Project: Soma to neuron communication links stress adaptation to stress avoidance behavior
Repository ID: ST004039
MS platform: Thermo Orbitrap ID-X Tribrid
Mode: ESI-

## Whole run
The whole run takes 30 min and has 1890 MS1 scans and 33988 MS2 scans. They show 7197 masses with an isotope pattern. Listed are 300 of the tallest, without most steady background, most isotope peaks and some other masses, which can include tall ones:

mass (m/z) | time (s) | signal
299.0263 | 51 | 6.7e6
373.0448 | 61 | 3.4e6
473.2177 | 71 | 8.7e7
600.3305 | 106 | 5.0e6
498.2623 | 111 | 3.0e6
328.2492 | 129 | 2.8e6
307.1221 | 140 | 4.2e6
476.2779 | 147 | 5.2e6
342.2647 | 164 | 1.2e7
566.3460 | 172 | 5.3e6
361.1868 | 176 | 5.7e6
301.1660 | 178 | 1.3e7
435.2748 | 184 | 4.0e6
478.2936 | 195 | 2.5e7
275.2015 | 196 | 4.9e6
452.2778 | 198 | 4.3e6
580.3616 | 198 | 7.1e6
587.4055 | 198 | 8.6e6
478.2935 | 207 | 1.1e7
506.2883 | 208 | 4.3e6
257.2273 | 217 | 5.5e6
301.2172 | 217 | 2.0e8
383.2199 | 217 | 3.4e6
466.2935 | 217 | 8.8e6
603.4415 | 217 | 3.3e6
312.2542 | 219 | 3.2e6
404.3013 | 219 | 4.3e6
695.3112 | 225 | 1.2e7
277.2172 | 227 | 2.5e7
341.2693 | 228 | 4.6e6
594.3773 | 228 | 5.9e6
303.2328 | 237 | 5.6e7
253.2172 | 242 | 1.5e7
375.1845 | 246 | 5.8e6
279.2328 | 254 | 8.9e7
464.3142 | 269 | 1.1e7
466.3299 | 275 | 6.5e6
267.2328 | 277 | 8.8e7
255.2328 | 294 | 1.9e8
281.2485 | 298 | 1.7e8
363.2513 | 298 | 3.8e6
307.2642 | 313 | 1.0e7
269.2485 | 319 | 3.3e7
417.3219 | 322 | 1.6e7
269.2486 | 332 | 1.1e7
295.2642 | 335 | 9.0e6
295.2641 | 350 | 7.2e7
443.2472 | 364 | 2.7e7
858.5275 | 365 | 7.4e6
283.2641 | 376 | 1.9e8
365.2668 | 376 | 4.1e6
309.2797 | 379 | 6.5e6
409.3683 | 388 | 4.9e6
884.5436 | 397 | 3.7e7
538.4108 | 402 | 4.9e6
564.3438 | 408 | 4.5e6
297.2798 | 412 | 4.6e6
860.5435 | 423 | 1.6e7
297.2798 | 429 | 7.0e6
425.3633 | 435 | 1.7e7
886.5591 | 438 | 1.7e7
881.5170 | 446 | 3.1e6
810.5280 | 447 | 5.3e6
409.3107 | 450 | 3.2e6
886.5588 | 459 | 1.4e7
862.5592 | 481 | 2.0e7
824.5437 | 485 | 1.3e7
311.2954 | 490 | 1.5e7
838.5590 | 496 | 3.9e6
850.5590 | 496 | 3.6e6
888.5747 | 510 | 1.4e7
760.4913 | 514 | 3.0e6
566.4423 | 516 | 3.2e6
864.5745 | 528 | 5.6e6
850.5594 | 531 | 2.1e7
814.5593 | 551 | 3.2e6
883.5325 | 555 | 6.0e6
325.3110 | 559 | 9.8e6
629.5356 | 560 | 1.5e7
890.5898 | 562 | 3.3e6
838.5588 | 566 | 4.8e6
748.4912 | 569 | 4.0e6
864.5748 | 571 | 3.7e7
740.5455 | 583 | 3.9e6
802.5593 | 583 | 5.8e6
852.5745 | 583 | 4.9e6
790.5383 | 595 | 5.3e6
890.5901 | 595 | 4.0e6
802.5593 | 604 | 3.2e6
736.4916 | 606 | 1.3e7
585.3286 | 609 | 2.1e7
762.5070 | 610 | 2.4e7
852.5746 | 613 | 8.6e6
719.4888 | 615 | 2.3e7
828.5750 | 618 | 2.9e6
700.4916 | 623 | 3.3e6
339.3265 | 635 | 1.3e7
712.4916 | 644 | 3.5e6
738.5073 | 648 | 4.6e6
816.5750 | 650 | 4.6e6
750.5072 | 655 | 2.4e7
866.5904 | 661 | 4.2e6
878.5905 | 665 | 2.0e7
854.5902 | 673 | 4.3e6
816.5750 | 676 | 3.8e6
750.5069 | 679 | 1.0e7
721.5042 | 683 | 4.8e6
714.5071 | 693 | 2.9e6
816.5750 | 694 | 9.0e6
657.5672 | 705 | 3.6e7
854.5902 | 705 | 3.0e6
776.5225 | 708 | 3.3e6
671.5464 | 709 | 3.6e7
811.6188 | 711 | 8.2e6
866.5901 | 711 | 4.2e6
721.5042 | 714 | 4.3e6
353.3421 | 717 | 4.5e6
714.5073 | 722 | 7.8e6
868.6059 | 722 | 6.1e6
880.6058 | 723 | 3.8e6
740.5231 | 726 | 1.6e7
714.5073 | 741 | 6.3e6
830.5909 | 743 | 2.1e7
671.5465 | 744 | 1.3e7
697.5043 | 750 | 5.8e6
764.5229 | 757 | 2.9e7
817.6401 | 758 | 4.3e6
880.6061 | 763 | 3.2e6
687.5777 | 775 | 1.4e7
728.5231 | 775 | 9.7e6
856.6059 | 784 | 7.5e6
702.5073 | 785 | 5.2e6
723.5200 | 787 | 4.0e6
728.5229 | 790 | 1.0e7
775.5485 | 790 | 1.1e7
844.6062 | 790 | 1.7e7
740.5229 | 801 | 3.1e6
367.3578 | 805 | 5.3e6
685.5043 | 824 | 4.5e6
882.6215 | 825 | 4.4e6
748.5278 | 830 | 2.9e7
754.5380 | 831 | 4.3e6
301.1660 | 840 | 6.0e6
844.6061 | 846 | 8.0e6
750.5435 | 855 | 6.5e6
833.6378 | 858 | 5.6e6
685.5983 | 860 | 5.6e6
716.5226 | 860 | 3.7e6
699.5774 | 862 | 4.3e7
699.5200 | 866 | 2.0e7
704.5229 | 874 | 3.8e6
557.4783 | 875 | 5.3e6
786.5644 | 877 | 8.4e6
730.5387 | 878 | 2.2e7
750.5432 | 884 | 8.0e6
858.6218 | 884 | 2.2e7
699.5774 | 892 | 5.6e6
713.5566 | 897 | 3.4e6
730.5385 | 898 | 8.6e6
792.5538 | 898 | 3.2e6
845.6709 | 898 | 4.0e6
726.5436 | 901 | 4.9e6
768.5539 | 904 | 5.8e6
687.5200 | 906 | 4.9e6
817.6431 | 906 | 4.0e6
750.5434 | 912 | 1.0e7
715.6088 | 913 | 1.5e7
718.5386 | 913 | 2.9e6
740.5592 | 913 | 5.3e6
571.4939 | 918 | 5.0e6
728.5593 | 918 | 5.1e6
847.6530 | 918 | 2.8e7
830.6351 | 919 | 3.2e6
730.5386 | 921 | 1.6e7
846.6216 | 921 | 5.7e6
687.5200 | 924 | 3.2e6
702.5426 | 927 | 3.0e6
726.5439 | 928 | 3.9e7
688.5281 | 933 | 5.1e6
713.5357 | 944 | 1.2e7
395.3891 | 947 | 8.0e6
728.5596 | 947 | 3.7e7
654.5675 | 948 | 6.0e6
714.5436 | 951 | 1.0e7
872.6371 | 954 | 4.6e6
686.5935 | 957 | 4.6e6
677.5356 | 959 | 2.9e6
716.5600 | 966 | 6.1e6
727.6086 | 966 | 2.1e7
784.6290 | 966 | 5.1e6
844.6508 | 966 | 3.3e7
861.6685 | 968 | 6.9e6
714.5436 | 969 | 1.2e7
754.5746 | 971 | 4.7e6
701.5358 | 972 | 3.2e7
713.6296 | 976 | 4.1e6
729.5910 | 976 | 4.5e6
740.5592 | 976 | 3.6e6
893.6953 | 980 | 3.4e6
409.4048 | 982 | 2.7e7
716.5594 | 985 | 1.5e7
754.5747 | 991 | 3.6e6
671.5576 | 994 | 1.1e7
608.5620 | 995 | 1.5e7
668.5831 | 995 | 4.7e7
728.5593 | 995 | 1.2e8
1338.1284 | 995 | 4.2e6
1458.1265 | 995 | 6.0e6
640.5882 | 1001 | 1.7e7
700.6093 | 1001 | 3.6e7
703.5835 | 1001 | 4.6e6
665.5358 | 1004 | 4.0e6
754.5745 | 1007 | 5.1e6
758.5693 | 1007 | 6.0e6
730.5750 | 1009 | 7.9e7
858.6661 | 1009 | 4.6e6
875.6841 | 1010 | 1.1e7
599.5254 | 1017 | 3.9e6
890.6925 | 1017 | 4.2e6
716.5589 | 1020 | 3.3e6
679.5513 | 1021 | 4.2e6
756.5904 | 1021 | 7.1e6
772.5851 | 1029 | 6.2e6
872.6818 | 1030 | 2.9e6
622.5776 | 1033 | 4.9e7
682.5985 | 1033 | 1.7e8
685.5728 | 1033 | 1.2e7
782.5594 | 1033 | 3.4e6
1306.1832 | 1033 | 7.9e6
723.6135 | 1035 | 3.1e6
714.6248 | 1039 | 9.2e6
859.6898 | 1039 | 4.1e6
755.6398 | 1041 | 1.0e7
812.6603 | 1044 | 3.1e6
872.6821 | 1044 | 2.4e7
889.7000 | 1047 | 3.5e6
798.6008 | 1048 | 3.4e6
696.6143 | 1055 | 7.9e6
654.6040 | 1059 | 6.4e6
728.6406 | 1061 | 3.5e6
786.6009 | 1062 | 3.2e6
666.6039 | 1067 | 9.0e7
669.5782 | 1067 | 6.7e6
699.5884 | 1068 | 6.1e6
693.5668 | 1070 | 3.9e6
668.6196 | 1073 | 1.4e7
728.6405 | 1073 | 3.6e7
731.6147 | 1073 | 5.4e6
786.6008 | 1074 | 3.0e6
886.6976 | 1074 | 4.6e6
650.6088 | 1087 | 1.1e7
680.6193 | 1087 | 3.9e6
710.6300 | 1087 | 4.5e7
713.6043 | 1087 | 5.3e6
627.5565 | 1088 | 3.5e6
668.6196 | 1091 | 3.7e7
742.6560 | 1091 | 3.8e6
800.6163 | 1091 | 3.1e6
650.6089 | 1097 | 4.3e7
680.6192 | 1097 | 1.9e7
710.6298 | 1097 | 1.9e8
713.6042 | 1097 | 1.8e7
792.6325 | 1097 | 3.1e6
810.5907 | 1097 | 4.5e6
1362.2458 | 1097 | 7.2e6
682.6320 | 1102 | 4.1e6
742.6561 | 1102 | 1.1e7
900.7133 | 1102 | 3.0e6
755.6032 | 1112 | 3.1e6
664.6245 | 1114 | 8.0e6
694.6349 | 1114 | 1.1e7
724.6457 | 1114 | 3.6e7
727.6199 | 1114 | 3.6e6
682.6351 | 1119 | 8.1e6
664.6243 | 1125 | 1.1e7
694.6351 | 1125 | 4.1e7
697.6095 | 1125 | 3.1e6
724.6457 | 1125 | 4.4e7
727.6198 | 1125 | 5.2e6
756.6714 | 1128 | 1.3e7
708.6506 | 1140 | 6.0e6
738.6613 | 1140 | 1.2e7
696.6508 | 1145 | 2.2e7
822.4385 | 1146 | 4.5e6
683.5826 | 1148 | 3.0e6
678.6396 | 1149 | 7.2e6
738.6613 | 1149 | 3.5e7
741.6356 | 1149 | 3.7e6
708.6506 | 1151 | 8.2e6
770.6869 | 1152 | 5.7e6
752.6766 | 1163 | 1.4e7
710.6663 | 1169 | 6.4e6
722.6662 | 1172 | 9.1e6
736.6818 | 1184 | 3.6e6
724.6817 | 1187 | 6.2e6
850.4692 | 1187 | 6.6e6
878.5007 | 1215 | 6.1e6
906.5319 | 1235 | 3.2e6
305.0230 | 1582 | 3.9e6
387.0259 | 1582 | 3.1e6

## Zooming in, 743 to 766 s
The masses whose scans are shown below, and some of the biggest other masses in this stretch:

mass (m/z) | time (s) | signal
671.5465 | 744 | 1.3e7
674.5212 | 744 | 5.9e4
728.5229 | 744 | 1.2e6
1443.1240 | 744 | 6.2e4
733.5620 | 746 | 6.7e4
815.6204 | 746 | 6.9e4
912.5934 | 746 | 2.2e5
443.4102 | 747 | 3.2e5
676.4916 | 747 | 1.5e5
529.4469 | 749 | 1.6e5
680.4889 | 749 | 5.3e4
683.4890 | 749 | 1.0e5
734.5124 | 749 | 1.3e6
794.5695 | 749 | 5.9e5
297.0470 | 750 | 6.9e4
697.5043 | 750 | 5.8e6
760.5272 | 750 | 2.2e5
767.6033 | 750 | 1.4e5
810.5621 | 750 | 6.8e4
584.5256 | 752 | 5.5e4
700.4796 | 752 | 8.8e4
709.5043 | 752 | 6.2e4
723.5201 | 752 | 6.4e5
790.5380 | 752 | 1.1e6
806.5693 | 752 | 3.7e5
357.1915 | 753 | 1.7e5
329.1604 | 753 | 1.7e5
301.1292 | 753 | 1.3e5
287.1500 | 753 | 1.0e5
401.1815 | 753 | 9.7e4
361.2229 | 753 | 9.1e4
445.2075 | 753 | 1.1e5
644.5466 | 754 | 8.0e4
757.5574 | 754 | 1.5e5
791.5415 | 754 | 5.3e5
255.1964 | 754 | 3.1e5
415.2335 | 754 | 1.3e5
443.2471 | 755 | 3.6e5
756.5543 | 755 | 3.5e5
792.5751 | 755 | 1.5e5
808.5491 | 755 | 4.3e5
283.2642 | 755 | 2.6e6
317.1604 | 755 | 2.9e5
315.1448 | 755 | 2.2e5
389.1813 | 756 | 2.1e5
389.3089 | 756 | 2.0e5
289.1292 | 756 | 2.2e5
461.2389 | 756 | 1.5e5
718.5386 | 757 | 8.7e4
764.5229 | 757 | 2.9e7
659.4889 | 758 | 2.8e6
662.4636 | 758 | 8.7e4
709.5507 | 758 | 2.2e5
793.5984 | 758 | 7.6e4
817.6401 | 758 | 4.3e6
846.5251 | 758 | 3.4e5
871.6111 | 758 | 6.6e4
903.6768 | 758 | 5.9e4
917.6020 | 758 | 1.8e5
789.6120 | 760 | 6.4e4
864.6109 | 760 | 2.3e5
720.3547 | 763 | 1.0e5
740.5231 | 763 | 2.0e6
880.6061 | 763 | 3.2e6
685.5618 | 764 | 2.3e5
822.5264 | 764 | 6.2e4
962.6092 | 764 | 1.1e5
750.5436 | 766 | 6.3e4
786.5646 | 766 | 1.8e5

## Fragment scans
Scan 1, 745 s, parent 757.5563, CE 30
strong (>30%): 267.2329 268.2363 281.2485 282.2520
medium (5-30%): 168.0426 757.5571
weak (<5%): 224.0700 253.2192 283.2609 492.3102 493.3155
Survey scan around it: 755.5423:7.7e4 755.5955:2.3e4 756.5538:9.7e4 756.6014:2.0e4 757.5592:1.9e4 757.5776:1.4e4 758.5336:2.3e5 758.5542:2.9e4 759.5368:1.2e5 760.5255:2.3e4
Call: Likely the lipid PC 34:2 (C42H80NO8P, [M-H]-). What was isolated is the M+1 isotope of that ion. Confidence 0.82.

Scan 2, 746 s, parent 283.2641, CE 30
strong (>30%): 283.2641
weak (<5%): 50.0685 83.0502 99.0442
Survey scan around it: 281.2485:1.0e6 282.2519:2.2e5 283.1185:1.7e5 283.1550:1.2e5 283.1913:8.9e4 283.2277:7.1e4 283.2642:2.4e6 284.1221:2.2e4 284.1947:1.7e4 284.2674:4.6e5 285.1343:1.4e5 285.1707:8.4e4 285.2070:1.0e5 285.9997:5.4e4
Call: Composition C18H35O2-; not identified further. Possibly formed in the source. Confidence 0.90.
Peak assignments:
  83.0502 C5H7O-
  99.0442 C5H7O2-
  283.2641 C18H35O2- (precursor)

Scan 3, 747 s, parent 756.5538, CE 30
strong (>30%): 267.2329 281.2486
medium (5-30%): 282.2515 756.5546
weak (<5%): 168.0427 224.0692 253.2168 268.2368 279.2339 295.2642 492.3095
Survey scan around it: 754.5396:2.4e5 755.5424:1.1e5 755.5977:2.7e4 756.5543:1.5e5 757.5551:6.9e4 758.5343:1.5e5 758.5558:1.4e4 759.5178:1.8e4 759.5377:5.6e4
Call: Composition C42H79NO8P-; not identified further. Confidence 1.00. Likely class: Glycerophospholipids.
Peak assignments:
  267.2329 C17H31O2-
  281.2486 C18H33O2-
  756.5546 C42H79NO8P- (precursor)

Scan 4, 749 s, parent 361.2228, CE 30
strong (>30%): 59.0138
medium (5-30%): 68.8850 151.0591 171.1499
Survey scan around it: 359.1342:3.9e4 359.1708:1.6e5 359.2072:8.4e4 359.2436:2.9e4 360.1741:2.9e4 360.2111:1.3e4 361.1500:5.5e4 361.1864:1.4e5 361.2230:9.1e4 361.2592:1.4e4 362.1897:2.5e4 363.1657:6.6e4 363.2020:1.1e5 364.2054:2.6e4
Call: Composition C18H33O7-; not identified further. Confidence 0.90.
Peak assignments:
  59.0138 C2H3O2-

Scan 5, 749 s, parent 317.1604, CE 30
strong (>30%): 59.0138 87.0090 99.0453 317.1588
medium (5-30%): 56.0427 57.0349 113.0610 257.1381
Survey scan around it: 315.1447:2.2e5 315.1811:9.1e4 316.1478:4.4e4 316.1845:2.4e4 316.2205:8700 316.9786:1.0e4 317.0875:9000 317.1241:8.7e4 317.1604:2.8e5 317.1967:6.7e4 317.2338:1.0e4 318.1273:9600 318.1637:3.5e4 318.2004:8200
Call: Composition C15H25O7-; not identified further. Confidence 0.92.
Peak assignments:
  57.0349 C3H5O-
  59.0138 C2H3O2-
  87.0090 C3H3O3-
  99.0453 C5H7O2-
  113.0610 C6H9O2-
  317.1588 C15H25O7- (precursor)

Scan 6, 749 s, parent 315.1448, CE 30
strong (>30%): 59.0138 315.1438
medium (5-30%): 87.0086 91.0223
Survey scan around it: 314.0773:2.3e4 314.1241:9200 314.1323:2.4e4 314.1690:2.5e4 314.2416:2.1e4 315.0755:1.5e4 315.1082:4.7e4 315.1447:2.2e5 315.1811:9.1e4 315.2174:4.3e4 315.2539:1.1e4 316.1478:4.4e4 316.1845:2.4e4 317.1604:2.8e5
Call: Best ion formula, uncertain: C15H23O7-. This scan alone may not settle the call. Confidence 0.90.
Peak assignments:
  59.0138 C2H3O2-
  87.0086 C3H3O3-
  315.1438 C15H23O7- (precursor)

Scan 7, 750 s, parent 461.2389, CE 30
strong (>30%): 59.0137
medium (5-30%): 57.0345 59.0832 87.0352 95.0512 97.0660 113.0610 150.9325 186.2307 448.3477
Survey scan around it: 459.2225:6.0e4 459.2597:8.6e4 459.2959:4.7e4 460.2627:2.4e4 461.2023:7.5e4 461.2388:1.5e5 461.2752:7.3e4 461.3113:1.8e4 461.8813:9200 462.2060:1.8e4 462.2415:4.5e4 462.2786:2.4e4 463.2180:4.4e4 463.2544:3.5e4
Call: Composition C22H37O10-; not identified further. This scan alone may not settle the call. Confidence 0.94. The spectrum may be mixed.
Peak assignments:
  57.0345 C3H5O-
  59.0137 C2H3O2-
  97.0660 C6H9O-
  113.0610 C6H9O2-

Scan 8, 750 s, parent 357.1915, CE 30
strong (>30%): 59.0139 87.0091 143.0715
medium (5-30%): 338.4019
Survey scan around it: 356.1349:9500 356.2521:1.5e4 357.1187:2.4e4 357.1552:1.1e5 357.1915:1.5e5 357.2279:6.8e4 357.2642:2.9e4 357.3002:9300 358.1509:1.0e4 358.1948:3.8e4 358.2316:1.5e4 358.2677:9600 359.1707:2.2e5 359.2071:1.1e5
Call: Composition C18H29O7-; not identified further. Confidence 0.99.
Peak assignments:
  59.0139 C2H3O2-
  87.0091 C3H3O3-
  143.0715 C7H11O3-

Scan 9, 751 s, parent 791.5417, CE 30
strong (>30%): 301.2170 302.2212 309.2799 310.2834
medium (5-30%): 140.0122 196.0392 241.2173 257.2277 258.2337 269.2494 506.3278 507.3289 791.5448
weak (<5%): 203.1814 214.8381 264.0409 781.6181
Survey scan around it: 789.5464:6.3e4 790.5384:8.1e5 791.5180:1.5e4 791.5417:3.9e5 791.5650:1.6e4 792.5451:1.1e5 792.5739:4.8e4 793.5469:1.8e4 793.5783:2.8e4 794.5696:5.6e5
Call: Tentatively the lipid PE 40:6 (C45H78NO8P, [M-H]-). What was isolated is the M+1 isotope of that ion. Confidence 0.51.

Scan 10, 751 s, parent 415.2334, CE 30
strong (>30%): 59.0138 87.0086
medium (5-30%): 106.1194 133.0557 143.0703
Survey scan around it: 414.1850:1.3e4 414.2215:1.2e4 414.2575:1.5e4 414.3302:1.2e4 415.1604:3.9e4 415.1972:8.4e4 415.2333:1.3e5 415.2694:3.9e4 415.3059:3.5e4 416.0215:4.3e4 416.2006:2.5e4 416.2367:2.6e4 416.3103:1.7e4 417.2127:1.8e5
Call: Best ion formula, uncertain: C21H35O8-. Confidence 0.57. The spectrum may be mixed.
Peak assignments:
  59.0138 C2H3O2-
  87.0086 C3H3O3-

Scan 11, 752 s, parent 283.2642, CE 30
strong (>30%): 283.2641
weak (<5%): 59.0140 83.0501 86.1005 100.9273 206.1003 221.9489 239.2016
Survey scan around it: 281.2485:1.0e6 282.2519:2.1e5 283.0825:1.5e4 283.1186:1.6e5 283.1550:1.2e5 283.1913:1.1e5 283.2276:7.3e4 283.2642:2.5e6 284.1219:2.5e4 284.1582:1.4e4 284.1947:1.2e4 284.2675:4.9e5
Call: Best ion formula, uncertain: C18H35O2-. Possibly formed in the source. Confidence 0.69.
Peak assignments:
  59.0140 C2H3O2-
  83.0501 C5H7O-
  239.2016 C15H27O2- (C3H8 lost)
  283.2641 C18H35O2- (precursor)

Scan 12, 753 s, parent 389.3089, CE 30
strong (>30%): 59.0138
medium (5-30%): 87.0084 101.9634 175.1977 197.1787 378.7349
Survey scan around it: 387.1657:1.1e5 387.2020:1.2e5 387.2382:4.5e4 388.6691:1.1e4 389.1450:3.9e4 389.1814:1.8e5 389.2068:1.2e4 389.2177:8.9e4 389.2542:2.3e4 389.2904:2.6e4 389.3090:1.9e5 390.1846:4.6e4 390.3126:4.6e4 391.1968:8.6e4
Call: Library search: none. Ranked ion formulas (unconfirmed): C22H45O3S-, score 0.45. The spectrum may be mixed.

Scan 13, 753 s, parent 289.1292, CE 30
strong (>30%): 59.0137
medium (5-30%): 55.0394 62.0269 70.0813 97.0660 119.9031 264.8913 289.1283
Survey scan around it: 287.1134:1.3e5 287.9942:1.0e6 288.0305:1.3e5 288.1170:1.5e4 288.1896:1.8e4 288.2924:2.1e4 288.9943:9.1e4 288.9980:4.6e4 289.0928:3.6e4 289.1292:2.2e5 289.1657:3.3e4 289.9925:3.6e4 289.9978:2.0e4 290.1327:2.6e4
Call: Best ion formula, uncertain: C13H21O7-. Confidence 0.65.
Peak assignments:
  59.0137 C2H3O2-
  97.0660 C6H9O-
  289.1283 C13H21O7- (precursor)

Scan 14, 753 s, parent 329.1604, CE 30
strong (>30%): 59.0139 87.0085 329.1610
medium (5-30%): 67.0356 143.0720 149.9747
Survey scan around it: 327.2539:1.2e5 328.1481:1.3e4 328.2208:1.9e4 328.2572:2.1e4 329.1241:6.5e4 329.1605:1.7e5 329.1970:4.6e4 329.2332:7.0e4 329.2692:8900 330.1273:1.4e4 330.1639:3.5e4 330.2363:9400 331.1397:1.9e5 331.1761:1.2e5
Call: Best ion formula, uncertain: C16H25O7-. Confidence 0.64. The spectrum may be mixed.
Peak assignments:
  59.0139 C2H3O2-
  87.0085 C3H3O3-
  143.0720 C7H11O3-
  329.1610 C16H25O7- (precursor)

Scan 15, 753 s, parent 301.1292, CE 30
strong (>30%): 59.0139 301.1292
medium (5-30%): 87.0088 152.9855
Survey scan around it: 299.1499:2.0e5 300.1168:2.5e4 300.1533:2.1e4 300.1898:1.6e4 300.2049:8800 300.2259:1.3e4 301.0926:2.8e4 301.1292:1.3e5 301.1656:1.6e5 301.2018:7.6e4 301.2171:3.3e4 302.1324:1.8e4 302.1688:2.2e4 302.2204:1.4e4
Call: Composition C14H21O7-; not identified further. This scan alone may not settle the call. Confidence 0.93. The spectrum may be mixed.
Peak assignments:
  59.0139 C2H3O2-
  87.0088 C3H3O3-
  301.1292 C14H21O7- (precursor)

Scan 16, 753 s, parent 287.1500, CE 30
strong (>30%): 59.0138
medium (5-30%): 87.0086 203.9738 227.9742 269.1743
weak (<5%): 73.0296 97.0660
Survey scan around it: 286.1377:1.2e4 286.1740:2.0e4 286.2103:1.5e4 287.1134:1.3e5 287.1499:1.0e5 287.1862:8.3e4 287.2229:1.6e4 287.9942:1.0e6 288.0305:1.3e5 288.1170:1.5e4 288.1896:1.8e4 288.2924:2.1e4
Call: Best ion formula, uncertain: C14H23O6-. Confidence 0.62. The spectrum may be mixed.
Peak assignments:
  59.0138 C2H3O2-
  73.0296 C3H5O2-
  87.0086 C3H3O3-
  97.0660 C6H9O-

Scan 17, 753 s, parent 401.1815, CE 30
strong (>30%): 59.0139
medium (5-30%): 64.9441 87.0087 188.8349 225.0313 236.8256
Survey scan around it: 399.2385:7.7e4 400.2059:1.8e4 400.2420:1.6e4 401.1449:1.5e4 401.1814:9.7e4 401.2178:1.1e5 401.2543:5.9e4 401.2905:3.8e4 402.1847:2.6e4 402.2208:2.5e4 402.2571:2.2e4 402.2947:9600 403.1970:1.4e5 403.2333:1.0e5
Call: Composition C19H29O9-; not identified further. This scan alone may not settle the call. Confidence 0.95. The spectrum may be mixed.
Peak assignments:
  59.0139 C2H3O2-
  87.0087 C3H3O3-

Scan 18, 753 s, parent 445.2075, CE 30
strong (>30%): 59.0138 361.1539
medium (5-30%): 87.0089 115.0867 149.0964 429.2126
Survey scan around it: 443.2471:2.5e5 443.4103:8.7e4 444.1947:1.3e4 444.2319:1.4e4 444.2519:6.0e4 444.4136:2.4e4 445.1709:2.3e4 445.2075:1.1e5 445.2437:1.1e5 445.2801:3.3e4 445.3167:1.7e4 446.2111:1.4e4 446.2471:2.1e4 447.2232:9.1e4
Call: Composition C21H33O10-; not identified further. This scan alone may not settle the call. Confidence 0.95. The spectrum may be mixed.
Peak assignments:
  59.0138 C2H3O2-
  87.0089 C3H3O3-
  149.0964 C10H13O-

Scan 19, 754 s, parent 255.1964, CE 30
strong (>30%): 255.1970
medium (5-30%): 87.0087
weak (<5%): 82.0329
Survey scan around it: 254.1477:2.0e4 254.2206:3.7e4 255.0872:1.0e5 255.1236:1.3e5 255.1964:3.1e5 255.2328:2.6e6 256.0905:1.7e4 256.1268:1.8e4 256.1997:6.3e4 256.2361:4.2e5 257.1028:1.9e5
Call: Best ion formula, uncertain: C15H27O3-. This scan alone may not settle the call. Confidence 0.71. The spectrum may be mixed.
Peak assignments:
  87.0087 C3H3O3-
  255.1970 C15H27O3- (precursor)

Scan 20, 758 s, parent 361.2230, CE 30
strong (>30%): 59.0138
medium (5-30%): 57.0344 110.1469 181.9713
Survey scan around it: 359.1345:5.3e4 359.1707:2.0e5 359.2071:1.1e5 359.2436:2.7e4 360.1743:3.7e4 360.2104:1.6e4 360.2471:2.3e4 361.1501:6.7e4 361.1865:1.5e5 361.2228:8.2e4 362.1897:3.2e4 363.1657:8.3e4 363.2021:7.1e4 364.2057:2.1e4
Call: Composition C18H33O7-; not identified further. Confidence 0.90.
Peak assignments:
  57.0344 C3H5O-
  59.0138 C2H3O2-

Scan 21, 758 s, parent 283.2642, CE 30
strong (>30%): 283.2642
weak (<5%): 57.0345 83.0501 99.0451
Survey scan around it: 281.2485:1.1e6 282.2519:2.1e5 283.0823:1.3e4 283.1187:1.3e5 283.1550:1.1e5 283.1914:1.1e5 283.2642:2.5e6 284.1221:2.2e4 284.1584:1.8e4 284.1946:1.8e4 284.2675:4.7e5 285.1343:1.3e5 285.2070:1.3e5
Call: Composition C18H35O2-; not identified further. Possibly formed in the source. Confidence 0.97.
Peak assignments:
  57.0345 C3H5O-
  83.0501 C5H7O-
  99.0451 C5H7O2-
  283.2642 C18H35O2- (precursor)

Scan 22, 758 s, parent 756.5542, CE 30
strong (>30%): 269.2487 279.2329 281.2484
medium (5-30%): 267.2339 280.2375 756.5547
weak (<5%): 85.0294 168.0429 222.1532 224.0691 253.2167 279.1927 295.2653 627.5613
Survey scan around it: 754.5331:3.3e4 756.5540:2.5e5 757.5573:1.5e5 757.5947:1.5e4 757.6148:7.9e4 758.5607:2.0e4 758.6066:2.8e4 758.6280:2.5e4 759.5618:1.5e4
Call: Composition C42H79NO8P-; not identified further. Confidence 0.99. Likely class: Glycerophospholipids.
Peak assignments:
  224.0691 C7H15NO5P-
  267.2339 C17H31O2-
  269.2487 C17H33O2-
  279.2329 C18H31O2-
  281.2484 C18H33O2-
  756.5547 C42H79NO8P- (precursor)

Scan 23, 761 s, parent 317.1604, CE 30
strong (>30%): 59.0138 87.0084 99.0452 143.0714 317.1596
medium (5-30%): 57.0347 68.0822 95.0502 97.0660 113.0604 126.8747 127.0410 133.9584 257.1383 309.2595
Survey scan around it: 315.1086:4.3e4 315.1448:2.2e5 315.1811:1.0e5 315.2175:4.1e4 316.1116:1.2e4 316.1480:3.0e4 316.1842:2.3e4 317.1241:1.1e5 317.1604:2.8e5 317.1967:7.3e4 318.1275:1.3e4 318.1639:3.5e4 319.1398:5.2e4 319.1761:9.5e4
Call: Composition C15H25O7-; not identified further. Confidence 0.92.
Peak assignments:
  57.0347 C3H5O-
  59.0138 C2H3O2-
  87.0084 C3H3O3-
  95.0502 C6H7O-
  97.0660 C6H9O-
  99.0452 C5H7O2-
  113.0604 C6H9O2-
  127.0410 C6H7O3-
  143.0714 C7H11O3-
  317.1596 C15H25O7- (precursor)

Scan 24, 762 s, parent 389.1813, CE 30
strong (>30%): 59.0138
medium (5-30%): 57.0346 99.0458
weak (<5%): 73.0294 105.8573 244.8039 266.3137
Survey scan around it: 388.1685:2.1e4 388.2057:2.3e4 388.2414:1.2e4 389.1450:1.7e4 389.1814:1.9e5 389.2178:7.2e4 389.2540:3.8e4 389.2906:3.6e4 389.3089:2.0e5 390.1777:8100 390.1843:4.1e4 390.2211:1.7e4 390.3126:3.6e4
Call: Composition C18H29O9-; not identified further. Confidence 0.99.
Peak assignments:
  57.0346 C3H5O-
  59.0138 C2H3O2-
  73.0294 C3H5O2-
  99.0458 C5H7O2-

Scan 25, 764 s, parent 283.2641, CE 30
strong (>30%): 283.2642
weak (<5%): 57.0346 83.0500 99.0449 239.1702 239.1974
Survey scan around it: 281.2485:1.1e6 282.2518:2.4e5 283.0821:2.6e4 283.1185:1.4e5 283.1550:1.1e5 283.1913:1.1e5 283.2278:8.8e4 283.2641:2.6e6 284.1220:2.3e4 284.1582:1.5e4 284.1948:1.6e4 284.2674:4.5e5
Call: Composition C18H35O2-; not identified further. Confidence 1.00. Likely class: Fatty Acyls. Possibly formed in the source.
Peak assignments:
  57.0346 C3H5O-
  83.0500 C5H7O-
  99.0449 C5H7O2-
  283.2642 C18H35O2- (precursor)

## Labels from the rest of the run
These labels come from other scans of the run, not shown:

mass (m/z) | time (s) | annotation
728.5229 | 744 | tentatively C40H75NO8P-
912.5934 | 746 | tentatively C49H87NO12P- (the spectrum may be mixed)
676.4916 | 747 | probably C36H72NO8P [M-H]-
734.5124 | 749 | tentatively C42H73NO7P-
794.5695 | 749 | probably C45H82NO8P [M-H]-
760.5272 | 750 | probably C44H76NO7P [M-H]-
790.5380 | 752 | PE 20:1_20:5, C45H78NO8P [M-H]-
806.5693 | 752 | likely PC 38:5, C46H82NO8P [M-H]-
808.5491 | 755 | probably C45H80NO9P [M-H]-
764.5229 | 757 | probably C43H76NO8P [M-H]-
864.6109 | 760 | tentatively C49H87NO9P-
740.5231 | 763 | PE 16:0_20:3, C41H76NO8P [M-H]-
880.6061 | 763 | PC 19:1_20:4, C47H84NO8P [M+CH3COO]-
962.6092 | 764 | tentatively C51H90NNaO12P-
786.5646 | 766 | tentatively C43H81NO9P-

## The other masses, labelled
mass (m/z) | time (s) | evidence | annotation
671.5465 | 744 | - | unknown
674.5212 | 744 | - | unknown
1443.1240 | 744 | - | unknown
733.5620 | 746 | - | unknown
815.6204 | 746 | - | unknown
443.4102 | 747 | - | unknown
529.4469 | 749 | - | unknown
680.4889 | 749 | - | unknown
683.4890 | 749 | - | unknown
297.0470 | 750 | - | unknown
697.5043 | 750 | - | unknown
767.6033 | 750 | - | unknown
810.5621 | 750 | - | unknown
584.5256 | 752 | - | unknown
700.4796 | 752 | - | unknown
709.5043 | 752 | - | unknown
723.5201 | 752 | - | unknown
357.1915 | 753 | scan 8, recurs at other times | C18H29O7- (perhaps background, or a peak's tail)
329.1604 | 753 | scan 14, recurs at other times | tentatively C16H25O7- (the spectrum may be mixed) (perhaps background, or a peak's tail)
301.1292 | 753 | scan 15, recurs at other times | probably C14H21O7- (the spectrum may be mixed) (perhaps background, or a peak's tail)
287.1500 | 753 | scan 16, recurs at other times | tentatively C14H23O6- (the spectrum may be mixed) (perhaps background, or a peak's tail)
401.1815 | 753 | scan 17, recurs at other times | probably C19H29O9- (the spectrum may be mixed) (perhaps background, or a peak's tail)
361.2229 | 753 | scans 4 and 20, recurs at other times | C18H33O7- (perhaps background, or a peak's tail)
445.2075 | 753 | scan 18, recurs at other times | probably C21H33O10- (the spectrum may be mixed) (perhaps background, or a peak's tail)
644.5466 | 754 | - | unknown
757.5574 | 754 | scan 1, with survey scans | probably an isotope peak of 756.5543
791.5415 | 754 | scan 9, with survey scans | probably an isotope peak of 790.5380
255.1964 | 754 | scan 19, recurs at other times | tentatively C15H27O3- (the spectrum may be mixed) (perhaps background, or a peak's tail)
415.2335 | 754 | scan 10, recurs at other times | tentatively C21H35O8- (the spectrum may be mixed) (perhaps background, or a peak's tail)
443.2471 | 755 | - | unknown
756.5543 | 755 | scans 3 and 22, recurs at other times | C42H79NO8P- (perhaps background, or a peak's tail)
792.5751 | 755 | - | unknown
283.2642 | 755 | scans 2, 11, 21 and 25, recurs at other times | C18H35O2- (perhaps background, or a peak's tail)
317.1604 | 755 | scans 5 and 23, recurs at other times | C15H25O7- (perhaps background, or a peak's tail)
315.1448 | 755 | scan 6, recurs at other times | tentatively C15H23O7- (perhaps background, or a peak's tail)
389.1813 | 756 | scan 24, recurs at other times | C18H29O9- (perhaps background, or a peak's tail)
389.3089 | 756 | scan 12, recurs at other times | unknown (perhaps background, or a peak's tail)
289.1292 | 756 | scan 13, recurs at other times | tentatively C13H21O7- (perhaps background, or a peak's tail)
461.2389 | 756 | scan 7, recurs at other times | probably C22H37O10- (the spectrum may be mixed) (perhaps background, or a peak's tail)
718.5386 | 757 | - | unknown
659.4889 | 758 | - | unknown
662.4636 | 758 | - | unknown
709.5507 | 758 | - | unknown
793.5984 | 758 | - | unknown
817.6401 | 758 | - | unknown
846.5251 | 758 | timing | probably [M-H+CH3COONa]- of the molecule that gives 764.5229 (C43H76NO8P)
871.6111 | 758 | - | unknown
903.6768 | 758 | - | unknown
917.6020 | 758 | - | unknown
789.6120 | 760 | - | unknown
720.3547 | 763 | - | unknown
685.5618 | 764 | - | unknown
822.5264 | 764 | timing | probably [M-H+CH3COONa]- of the molecule that gives 740.5231 (PE 16:0_20:3)
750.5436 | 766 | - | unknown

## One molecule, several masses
- At 757 s, 2 masses probably come from one molecule, C43H76NO8P: 764.5229 [M-H]- and 846.5251 [M-H+CH3COONa]-.
- At 763 s, 2 masses probably come from one molecule, PE 16:0_20:3 (C41H76NO8P): 740.5231 [M-H]- and 822.5264 [M-H+CH3COONa]-.